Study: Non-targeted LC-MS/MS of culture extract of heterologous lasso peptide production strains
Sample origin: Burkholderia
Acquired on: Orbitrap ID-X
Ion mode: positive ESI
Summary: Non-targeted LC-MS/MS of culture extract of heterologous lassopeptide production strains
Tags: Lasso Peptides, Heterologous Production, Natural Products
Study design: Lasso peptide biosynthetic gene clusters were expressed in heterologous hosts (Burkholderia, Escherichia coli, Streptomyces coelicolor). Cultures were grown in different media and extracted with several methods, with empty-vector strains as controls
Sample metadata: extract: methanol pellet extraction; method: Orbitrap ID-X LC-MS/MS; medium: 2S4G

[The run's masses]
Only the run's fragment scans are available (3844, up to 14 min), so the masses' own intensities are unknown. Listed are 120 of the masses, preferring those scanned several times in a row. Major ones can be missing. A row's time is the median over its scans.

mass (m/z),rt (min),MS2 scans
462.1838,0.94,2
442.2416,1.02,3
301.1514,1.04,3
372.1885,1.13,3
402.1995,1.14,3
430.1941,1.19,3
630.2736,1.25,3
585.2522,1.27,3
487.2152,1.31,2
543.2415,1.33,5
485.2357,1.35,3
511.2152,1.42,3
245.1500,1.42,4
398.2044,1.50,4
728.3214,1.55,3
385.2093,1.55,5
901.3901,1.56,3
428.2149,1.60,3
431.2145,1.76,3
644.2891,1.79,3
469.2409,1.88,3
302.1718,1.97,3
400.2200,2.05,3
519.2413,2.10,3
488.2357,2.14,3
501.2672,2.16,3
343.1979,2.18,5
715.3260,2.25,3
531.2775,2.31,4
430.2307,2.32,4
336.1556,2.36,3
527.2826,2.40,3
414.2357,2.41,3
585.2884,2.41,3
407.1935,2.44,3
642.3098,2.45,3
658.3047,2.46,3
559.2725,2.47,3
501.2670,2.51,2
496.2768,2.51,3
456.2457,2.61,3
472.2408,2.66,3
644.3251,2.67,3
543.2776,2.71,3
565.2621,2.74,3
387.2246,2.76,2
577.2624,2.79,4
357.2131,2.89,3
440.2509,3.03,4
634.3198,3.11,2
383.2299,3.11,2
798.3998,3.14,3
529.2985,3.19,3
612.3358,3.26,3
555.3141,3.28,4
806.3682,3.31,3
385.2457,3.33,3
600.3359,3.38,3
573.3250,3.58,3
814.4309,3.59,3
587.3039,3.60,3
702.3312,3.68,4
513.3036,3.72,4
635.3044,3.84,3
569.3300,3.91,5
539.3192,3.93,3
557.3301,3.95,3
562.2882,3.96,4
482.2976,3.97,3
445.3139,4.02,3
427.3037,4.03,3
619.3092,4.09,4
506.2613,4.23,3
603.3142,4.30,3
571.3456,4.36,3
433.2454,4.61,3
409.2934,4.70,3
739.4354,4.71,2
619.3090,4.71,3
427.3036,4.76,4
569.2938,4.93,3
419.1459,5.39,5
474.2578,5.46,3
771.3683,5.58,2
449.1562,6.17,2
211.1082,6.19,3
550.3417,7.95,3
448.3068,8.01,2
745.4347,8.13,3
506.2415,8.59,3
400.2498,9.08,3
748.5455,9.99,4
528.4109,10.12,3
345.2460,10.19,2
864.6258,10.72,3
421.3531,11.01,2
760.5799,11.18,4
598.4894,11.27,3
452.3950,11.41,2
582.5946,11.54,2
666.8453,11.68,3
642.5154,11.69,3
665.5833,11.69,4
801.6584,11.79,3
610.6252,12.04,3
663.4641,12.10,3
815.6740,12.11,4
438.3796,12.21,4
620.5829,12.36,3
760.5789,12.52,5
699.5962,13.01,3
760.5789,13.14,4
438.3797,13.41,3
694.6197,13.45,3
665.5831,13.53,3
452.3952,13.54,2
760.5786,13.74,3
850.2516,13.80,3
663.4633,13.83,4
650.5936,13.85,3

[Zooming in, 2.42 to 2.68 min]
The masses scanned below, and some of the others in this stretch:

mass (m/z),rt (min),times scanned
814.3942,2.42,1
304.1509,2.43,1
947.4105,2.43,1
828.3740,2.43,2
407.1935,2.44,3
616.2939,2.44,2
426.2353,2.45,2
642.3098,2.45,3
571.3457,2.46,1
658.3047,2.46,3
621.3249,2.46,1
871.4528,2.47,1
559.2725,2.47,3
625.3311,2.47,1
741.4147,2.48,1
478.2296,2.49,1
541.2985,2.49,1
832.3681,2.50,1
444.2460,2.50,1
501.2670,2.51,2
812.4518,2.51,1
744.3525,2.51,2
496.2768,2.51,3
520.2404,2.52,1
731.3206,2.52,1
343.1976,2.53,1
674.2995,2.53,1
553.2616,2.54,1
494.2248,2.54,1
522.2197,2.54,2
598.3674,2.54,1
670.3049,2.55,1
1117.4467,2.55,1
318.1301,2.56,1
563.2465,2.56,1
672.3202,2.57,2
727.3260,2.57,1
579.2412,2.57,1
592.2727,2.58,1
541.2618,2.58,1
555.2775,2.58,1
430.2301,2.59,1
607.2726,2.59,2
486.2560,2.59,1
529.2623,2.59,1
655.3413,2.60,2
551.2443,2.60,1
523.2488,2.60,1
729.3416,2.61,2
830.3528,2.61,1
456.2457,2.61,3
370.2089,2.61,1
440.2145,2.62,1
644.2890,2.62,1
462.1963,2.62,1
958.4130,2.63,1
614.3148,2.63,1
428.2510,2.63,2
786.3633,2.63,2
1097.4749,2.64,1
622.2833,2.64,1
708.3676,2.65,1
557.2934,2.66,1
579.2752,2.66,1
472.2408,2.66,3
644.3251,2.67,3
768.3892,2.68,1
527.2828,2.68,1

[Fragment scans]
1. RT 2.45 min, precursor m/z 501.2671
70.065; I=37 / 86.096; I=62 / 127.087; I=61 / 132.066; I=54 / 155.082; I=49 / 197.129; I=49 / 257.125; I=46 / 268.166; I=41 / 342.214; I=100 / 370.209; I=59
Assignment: C21H37N6O8+; most likely C21H36N6O8 as [M+H]+. No structure assigned.
Peaks:
  70.065 C4H8N+
  86.096 C5H12N+
  127.087 C6H11N2O+
  132.066 C5H10NO3+
  155.082 C7H11N2O2+
  197.129 C10H17N2O2+
  257.125 C10H17N4O4+
  268.166 C13H22N3O3+
  342.214 C15H28N5O4+
  370.209 C16H28N5O5+

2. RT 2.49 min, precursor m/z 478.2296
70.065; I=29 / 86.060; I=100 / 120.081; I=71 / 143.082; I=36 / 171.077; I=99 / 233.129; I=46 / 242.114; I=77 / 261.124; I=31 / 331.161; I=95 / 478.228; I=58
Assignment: C22H32N5O7+; most likely C22H31N5O7 as [M+H]+. No structure assigned.
Peaks:
  70.065 C4H8N+
  86.060 C4H8NO+
  120.081 C8H10N+
  143.082 C6H11N2O2+
  171.077 C7H11N2O3+
  233.129 C13H17N2O2+
  242.114 C10H16N3O4+
  261.124 C14H17N2O3+
  331.161 C13H23N4O6+
  478.228 precursor

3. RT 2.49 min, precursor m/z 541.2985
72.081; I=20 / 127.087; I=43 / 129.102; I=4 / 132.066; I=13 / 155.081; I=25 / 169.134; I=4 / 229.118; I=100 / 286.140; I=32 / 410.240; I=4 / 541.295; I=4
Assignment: C24H41N6O8+; most likely C24H40N6O8 as [M+H]+. No structure assigned. Likely class: Polypeptides.
Peaks:
  72.081 C4H10N+
  127.087 C6H11N2O+
  132.066 C5H10NO3+
  155.081 C7H11N2O2+
  229.118 C10H17N2O4+
  286.140 C12H20N3O5+
  410.240 C19H32N5O5+
  541.295 precursor

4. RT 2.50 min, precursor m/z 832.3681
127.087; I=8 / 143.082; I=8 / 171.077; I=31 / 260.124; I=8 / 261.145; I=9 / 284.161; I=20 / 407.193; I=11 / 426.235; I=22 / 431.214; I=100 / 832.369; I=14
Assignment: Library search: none. No confident formula. Fragments with one fitting formula: 171.077 C7H11N2O3+, 143.082 C6H11N2O2+, 127.087 C6H11N2O+.

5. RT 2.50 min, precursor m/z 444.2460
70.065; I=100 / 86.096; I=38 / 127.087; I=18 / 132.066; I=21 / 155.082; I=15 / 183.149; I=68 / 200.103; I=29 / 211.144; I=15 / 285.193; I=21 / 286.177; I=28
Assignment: C19H34N5O7+; most likely C19H33N5O7 as [M+H]+. No structure assigned. Likely class: Polypeptides.
Peaks:
  70.065 C4H8N+
  86.096 C5H12N+
  127.087 C6H11N2O+
  132.066 C5H10NO3+
  155.082 C7H11N2O2+
  183.149 C10H19N2O+
  200.103 C8H14N3O3+
  211.144 C11H19N2O2+
  285.193 C13H25N4O3+
  286.177 C13H24N3O4+

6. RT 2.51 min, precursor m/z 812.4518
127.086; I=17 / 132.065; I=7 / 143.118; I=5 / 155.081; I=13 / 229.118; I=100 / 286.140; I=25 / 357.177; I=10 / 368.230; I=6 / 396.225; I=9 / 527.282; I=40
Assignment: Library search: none. No confident formula. Fragments with one fitting formula: 155.081 C7H11N2O2+, 143.118 C7H15N2O+, 132.065 C5H10NO3+, 127.086 C6H11N2O+.

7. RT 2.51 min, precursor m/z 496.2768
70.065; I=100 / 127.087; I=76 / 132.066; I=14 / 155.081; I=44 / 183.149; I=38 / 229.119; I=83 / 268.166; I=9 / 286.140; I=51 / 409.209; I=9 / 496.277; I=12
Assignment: C23H38N5O7+; most likely C23H37N5O7 as [M+H]+. No structure assigned. Likely class: Polypeptides.
Peaks:
  70.065 C4H8N+
  127.087 C6H11N2O+
  132.066 C5H10NO3+
  155.081 C7H11N2O2+
  183.149 C10H19N2O+
  229.119 C10H17N2O4+
  268.166 C13H22N3O3+
  286.140 C12H20N3O5+
  409.209 C19H29N4O6+
  496.277 precursor
Chance of each structure for C23H37N5O7 [M+H]+:
  CC(C)CC(NC(=O)C1CCCN1)C(=O)NCC(=O)N1CCCC1C(=O)N1CC(O)CC1C(=O)O (in silico) 0.08
  CCC(C)C(NC(=O)C1CCCN1)C(=O)NCC(=O)N1CCCC1C(=O)N1CC(O)CC1C(=O)O (in silico) 0.03
  not listed 0.89

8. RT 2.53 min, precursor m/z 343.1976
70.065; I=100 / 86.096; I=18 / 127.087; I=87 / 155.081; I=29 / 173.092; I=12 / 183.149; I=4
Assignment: C15H27N4O5+; most likely C15H26N4O5 as [M+H]+. No structure assigned. Likely class: Polypeptides.
Peaks:
  70.065 C4H8N+
  86.096 C5H12N+
  127.087 C6H11N2O+
  155.081 C7H11N2O2+
  173.092 C7H13N2O3+
  183.149 C10H19N2O+

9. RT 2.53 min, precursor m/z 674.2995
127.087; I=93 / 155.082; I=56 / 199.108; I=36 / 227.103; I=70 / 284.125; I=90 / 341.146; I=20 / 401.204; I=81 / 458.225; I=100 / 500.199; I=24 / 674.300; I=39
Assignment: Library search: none. Formula candidates: C26H48N3O17+, score 0.09. Fragments with one fitting formula: 155.082 C7H11N2O2+, 127.087 C6H11N2O+.

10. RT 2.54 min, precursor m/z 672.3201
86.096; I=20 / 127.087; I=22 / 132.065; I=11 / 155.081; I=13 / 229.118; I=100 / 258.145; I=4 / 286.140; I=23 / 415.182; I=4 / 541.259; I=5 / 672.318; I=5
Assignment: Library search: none. Formula candidates: C27H50N3O16+, score 0.13. Fragments with one fitting formula: 155.081 C7H11N2O2+, 132.065 C5H10NO3+, 127.087 C6H11N2O+, 86.096 C5H12N+. Commonly read as 86.096 (leucine or isoleucine immonium), though other structures fit.

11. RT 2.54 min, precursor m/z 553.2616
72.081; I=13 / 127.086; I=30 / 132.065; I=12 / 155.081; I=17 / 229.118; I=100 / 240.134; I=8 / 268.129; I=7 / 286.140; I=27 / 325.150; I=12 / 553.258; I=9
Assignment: Tentatively NCC(=O)N1CCCC1C(=O)N1CC(O)CC1C(=O)NCC(=O)N1CCCC1C(=O)N1CC(O)CC1C(=O)O or a related isomer (C24H36N6O9, [M+H]+). Likely class: Carboxylic acids and derivatives.
Peaks:
  72.081 C4H10N+
  127.086 C6H11N2O+
  132.065 C5H10NO3+
  155.081 C7H11N2O2+
  229.118 C10H17N2O4+
  240.134 C11H18N3O3+
  268.129 C12H18N3O4+
  286.140 C12H20N3O5+
  553.258 precursor

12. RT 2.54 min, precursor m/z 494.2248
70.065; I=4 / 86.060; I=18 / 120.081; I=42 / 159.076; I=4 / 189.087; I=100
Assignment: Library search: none. No confident formula. Fragments with one fitting formula: 120.081 C8H10N+, 86.060 C4H8NO+. Commonly read as 120.081 (phenylalanine immonium), though other structures fit.

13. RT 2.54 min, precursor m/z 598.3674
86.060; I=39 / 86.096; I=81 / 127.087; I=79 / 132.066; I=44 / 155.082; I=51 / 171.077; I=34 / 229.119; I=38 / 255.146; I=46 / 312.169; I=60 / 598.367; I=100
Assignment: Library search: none. No confident formula. Fragments with one fitting formula: 171.077 C7H11N2O3+, 155.082 C7H11N2O2+, 132.066 C5H10NO3+, 127.087 C6H11N2O+, 86.096 C5H12N+, 86.060 C4H8NO+. Commonly read as 86.096 (leucine or isoleucine immonium), though other structures fit.

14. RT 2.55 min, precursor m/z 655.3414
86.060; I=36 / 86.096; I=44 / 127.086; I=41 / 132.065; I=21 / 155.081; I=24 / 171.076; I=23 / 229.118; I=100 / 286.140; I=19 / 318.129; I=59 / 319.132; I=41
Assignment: Tentative composition C28H47N8O10+. A better scan would help confirm this.
Peaks:
  86.060 C4H8NO+
  86.096 C5H12N+
  127.086 C6H11N2O+
  132.065 C5H10NO3+
  155.081 C7H11N2O2+
  171.076 C7H11N2O3+
  229.118 C10H17N2O4+
  318.129 C12H20N3O7+

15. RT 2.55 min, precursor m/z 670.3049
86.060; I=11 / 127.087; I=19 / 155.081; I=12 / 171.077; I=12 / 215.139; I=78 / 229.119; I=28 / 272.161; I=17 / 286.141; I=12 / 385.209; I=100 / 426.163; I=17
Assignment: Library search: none. No confident formula. Fragments with one fitting formula: 171.077 C7H11N2O3+, 155.081 C7H11N2O2+, 127.087 C6H11N2O+, 86.060 C4H8NO+.

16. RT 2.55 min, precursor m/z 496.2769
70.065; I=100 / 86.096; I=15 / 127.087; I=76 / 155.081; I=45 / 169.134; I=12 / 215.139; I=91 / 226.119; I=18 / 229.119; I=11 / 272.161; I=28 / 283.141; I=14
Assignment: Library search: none. Formula candidates: C23H38N5O7+, score 0.25. Fragments with one fitting formula: 169.134 C9H17N2O+, 155.081 C7H11N2O2+, 127.087 C6H11N2O+, 86.096 C5H12N+, 70.065 C4H8N+. Commonly read as 86.096 (leucine or isoleucine immonium), 70.065 (proline immonium), though other structures fit.

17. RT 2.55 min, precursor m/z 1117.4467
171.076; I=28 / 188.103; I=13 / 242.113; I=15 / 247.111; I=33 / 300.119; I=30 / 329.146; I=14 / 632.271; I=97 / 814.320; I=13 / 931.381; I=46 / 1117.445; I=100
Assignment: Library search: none. No confident formula. Fragments with one fitting formula: 171.076 C7H11N2O3+.

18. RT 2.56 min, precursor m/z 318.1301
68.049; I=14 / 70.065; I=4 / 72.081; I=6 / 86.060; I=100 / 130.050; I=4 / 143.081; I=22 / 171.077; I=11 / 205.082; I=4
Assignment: The ion is C12H20N3O7+. Likely class: Carboxylic acids and derivatives.
Peaks:
  68.049 C4H6N+
  72.081 C4H10N+
  86.060 C4H8NO+
  143.081 C6H11N2O2+
  171.077 C7H11N2O3+
  205.082 C7H13N2O5+

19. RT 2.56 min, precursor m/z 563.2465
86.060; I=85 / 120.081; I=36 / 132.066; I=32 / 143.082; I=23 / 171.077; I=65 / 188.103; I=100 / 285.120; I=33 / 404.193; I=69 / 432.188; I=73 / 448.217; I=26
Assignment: C23H36N6NaO9+; most likely C23H36N6O9 as [M+Na]+. No structure assigned. Likely class: Polypeptides. This ion alone may not settle the call.
Peaks:
  86.060 C4H8NO+
  120.081 C8H10N+
  132.066 C5H10NO3+
  143.082 C6H11N2O2+
  171.077 C7H11N2O3+
  188.103 C7H14N3O3+
  432.188 C20H26N5O6+
  448.217 C19H31N5NaO6+

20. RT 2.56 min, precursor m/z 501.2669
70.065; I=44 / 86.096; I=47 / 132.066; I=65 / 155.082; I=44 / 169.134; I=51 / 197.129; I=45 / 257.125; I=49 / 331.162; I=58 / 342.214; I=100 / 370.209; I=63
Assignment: C21H37N6O8+; most likely C21H36N6O8 as [M+H]+. No structure assigned.
Peaks:
  70.065 C4H8N+
  86.096 C5H12N+
  132.066 C5H10NO3+
  155.082 C7H11N2O2+
  169.134 C9H17N2O+
  197.129 C10H17N2O2+
  257.125 C10H17N4O4+
  331.162 C13H23N4O6+
  342.214 C15H28N5O4+
  370.209 C16H28N5O5+

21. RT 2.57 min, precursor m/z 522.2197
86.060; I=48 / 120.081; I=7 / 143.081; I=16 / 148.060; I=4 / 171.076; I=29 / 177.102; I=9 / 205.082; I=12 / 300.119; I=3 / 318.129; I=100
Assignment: C23H32N5O9+; most likely C23H31N5O9 as [M+H]+. No structure assigned. Likely class: Carboxylic acids and derivatives.
Peaks:
  86.060 C4H8NO+
  120.081 C8H10N+
  143.081 C6H11N2O2+
  148.060 C5H10NO4+
  171.076 C7H11N2O3+
  177.102 C10H13N2O+
  205.082 C7H13N2O5+
  318.129 C12H20N3O7+
Chance of each structure for C23H31N5O9 [M+H]+:
  NCC(=O)NC(Cc1ccccc1)C(=O)N1CC(O)CC1C(=O)NCC(=O)NC(CCC(=O)O)C(=O)O (in silico) 0.20
  not listed 0.80

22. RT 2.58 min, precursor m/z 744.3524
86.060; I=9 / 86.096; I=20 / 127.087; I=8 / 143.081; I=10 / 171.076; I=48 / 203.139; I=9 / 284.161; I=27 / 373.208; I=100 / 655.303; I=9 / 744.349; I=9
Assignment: Tentative composition C30H50N9O13+.
Peaks:
  86.060 C4H8NO+
  86.096 C5H12N+
  127.087 C6H11N2O+
  143.081 C6H11N2O2+
  171.076 C7H11N2O3+
  203.139 C9H19N2O3+
  655.303 C27H43N8O11+
  744.349 precursor

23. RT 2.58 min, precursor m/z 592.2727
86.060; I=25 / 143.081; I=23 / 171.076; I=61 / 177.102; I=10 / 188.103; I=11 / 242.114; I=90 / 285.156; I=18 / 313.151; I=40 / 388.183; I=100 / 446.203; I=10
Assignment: C26H38N7O9+; most likely C26H37N7O9 as [M+H]+. No structure assigned.
Peaks:
  86.060 C4H8NO+
  143.081 C6H11N2O2+
  171.076 C7H11N2O3+
  177.102 C10H13N2O+
  188.103 C7H14N3O3+
  242.114 C10H16N3O4+
  285.156 C12H21N4O4+
  313.151 C13H21N4O5+
  388.183 C15H26N5O7+
  446.203 C21H28N5O6+
Chance of each structure for C26H37N7O9 [M+H]+:
  CC(NC(=O)CNC(=O)C1CC(O)CN1C(=O)C(Cc1ccccc1)NC(=O)CN)C(=O)NC(C)C(=O)NCC(=O)O (in silico) 0.15
  not listed 0.85

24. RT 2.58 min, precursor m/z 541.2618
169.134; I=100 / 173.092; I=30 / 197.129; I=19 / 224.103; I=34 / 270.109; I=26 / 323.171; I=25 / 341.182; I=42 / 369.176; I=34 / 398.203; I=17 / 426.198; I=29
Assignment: C23H37N6O9+; most likely C23H36N6O9 as [M+H]+. No structure assigned. Likely class: Polypeptides.
Peaks:
  169.134 C9H17N2O+
  173.092 C7H13N2O3+
  197.129 C10H17N2O2+
  224.103 C10H14N3O3+
  270.109 C11H16N3O5+
  369.176 C16H25N4O6+
  398.203 C17H28N5O6+
  426.198 C18H28N5O7+

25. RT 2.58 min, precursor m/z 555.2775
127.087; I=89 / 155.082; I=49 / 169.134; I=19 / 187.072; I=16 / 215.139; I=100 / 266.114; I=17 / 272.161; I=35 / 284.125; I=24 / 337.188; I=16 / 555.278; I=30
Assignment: The ion is C24H39N6O9+. This ion alone may not settle the call.
Peaks:
  127.087 C6H11N2O+
  155.082 C7H11N2O2+
  169.134 C9H17N2O+
  187.072 C7H11N2O4+
  215.139 C10H19N2O3+
  266.114 C12H16N3O4+
  272.161 C12H22N3O4+
  284.125 C12H18N3O5+
  337.188 C16H25N4O4+
  555.278 precursor

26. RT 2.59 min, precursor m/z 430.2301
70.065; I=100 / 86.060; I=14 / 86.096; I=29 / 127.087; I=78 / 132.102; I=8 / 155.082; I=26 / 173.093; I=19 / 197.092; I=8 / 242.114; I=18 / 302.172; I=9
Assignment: C18H32N5O7+; most likely C18H31N5O7 as [M+H]+. No structure assigned. Likely class: Polypeptides.
Peaks:
  70.065 C4H8N+
  86.060 C4H8NO+
  86.096 C5H12N+
  127.087 C6H11N2O+
  132.102 C6H14NO2+
  155.082 C7H11N2O2+
  173.093 C7H13N2O3+
  197.092 C9H13N2O3+
  242.114 C10H16N3O4+

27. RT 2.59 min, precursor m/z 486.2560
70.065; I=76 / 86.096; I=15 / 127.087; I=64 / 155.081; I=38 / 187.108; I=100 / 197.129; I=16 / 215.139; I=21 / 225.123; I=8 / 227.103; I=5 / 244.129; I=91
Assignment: The ion is C21H36N5O8+.
Peaks:
  70.065 C4H8N+
  86.096 C5H12N+
  127.087 C6H11N2O+
  155.081 C7H11N2O2+
  187.108 C8H15N2O3+
  197.129 C10H17N2O2+
  215.139 C10H19N2O3+
  225.123 C11H17N2O3+
  227.103 C10H15N2O4+
  244.129 C10H18N3O4+

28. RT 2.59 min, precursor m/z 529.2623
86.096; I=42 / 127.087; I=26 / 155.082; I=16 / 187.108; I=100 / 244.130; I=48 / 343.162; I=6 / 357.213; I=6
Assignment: C22H37N6O9+; most likely C22H36N6O9 as [M+H]+. No structure assigned. Likely class: Polypeptides.
Peaks:
  86.096 C5H12N+
  127.087 C6H11N2O+
  155.082 C7H11N2O2+
  187.108 C8H15N2O3+
  244.130 C10H18N3O4+
  343.162 C14H23N4O6+
Chance of each structure for C22H36N6O9 [M+H]+:
  CC(NC(=O)C1CCCN1C(=O)CNC(=O)C(NC(=O)C(CCC(=O)O)NC(=O)CN)C(C)C)C(=O)O (in silico) 0.14
  not listed 0.86

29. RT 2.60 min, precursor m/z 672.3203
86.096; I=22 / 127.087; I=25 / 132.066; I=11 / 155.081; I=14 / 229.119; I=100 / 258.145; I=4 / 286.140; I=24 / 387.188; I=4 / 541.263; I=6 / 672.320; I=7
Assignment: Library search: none. No confident formula. Fragments with one fitting formula: 155.081 C7H11N2O2+, 132.066 C5H10NO3+, 127.087 C6H11N2O+, 86.096 C5H12N+. Commonly read as 86.096 (leucine or isoleucine immonium), though other structures fit.

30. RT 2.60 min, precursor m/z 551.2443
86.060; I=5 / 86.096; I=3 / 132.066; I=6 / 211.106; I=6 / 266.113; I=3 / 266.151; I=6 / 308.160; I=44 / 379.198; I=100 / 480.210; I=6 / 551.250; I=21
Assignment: Appears at about the same time as scan 28, and together they fit one molecule, C22H36N6O9, as [M+H]+ there and [M+Na]+ here. The ion is then C22H36N6NaO9+.
Peaks:
  86.060 C4H8NO+
  132.066 C5H10NO3+
  266.151 C16H21NNaO+
  308.160 C15H22N3O4+
  480.210 C21H30N5O8+
  551.250 precursor

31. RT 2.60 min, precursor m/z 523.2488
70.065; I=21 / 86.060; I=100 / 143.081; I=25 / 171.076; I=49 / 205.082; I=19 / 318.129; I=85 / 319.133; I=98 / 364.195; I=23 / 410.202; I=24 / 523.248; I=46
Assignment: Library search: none. No confident formula. Fragments with one fitting formula: 171.076 C7H11N2O3+, 143.081 C6H11N2O2+, 86.060 C4H8NO+, 70.065 C4H8N+. Commonly read as 70.065 (proline immonium), though other structures fit.

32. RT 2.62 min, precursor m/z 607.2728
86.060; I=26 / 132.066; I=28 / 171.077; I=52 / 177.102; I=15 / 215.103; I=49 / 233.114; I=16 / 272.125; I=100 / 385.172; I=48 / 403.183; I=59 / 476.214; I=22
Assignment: C27H39N6O10+; most likely C27H38N6O10 as [M+H]+. No structure assigned. Likely class: Carboxylic acids and derivatives.
Peaks:
  86.060 C4H8NO+
  132.066 C5H10NO3+
  171.077 C7H11N2O3+
  177.102 C10H13N2O+
  272.125 C11H18N3O5+
  385.172 C16H25N4O7+
  403.183 C16H27N4O8+
  476.214 C22H30N5O7+
Chance of each structure for C27H38N6O10 [M+H]+:
  CC(O)C(NC(=O)CNC(=O)C1CC(O)CN1C(=O)C(Cc1ccccc1)NC(=O)CN)C(=O)N1CC(O)CC1C(=O)O (in silico) 0.18
  not listed 0.82

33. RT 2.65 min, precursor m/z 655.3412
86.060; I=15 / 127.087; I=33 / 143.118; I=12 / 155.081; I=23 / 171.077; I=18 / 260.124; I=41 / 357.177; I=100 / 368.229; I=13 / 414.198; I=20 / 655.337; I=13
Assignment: Tentative composition C28H47N8O10+.
Peaks:
  86.060 C4H8NO+
  127.087 C6H11N2O+
  143.118 C7H15N2O+
  155.081 C7H11N2O2+
  171.077 C7H11N2O3+
  260.124 C10H18N3O5+
  414.198 C17H28N5O7+
  655.337 precursor

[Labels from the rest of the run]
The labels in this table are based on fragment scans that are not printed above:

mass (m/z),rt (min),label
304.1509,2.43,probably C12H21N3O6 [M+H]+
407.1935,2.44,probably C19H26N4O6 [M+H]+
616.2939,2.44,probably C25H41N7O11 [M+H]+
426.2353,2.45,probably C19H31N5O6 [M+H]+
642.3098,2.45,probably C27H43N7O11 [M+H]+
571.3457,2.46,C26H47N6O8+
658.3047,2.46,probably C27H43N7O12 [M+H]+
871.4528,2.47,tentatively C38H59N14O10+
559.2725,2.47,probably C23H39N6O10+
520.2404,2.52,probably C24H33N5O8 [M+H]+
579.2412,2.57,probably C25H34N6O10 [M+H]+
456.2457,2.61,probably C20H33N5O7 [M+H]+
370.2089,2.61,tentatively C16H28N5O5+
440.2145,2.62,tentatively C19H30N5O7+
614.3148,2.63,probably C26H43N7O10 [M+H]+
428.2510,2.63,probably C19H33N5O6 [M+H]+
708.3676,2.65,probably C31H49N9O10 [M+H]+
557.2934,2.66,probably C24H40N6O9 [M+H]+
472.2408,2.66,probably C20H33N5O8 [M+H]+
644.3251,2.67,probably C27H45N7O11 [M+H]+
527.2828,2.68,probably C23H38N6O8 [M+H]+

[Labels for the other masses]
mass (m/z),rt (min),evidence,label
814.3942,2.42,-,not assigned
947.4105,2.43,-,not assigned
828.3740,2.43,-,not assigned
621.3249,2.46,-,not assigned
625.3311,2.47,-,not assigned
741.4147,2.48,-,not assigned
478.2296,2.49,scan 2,probably C22H31N5O7 [M+H]+
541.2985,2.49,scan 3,probably C24H40N6O8 [M+H]+
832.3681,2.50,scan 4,not assigned
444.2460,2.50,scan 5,probably C19H33N5O7 [M+H]+
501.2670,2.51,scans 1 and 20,probably C21H36N6O8 [M+H]+
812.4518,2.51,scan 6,not assigned
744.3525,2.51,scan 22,tentatively C30H50N9O13+
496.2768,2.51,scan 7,probably C23H37N5O7 [M+H]+
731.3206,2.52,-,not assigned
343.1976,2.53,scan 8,probably C15H26N4O5 [M+H]+
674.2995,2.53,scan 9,not assigned
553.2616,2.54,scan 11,"tentatively NCC(=O)N1CCCC1C(=O)N1CC(O)CC1C(=O)NCC(=O)N1CCCC1C(=O)N1CC(O)CC1C(=O)O or an isomer, C24H36N6O9 [M+H]+"
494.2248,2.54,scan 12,not assigned
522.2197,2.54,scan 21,probably C23H31N5O9 [M+H]+
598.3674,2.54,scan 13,not assigned
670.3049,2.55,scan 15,not assigned
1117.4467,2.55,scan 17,not assigned
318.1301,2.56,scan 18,C12H20N3O7+
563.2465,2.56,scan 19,probably C23H36N6O9 [M+Na]+
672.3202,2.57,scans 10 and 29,not assigned
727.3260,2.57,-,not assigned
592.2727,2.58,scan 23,probably C26H37N7O9 [M+H]+
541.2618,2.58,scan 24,probably C23H36N6O9 [M+H]+
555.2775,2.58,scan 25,probably C24H39N6O9+
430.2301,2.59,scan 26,probably C18H31N5O7 [M+H]+
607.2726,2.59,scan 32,probably C27H38N6O10 [M+H]+
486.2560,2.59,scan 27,C21H36N5O8+
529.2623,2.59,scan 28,probably C22H36N6O9 [M+H]+
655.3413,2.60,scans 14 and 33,tentatively C28H47N8O10+
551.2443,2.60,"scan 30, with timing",probably [M+Na]+ of the molecule that gives 529.2623 (C22H36N6O9)
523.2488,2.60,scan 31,not assigned
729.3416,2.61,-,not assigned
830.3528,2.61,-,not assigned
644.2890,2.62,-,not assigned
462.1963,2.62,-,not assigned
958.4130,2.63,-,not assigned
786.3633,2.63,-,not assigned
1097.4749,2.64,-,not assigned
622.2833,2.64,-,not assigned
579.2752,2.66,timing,probably [M+Na]+ of the molecule that gives 557.2934 (C24H40N6O9)
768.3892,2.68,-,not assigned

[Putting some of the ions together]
- At 2.59 min, 2 masses probably come from one molecule, C22H36N6O9: 529.2623 [M+H]+ and 551.2443 [M+Na]+.
- At 2.66 min, 2 masses probably come from one molecule, C24H40N6O9: 557.2934 [M+H]+ and 579.2752 [M+Na]+.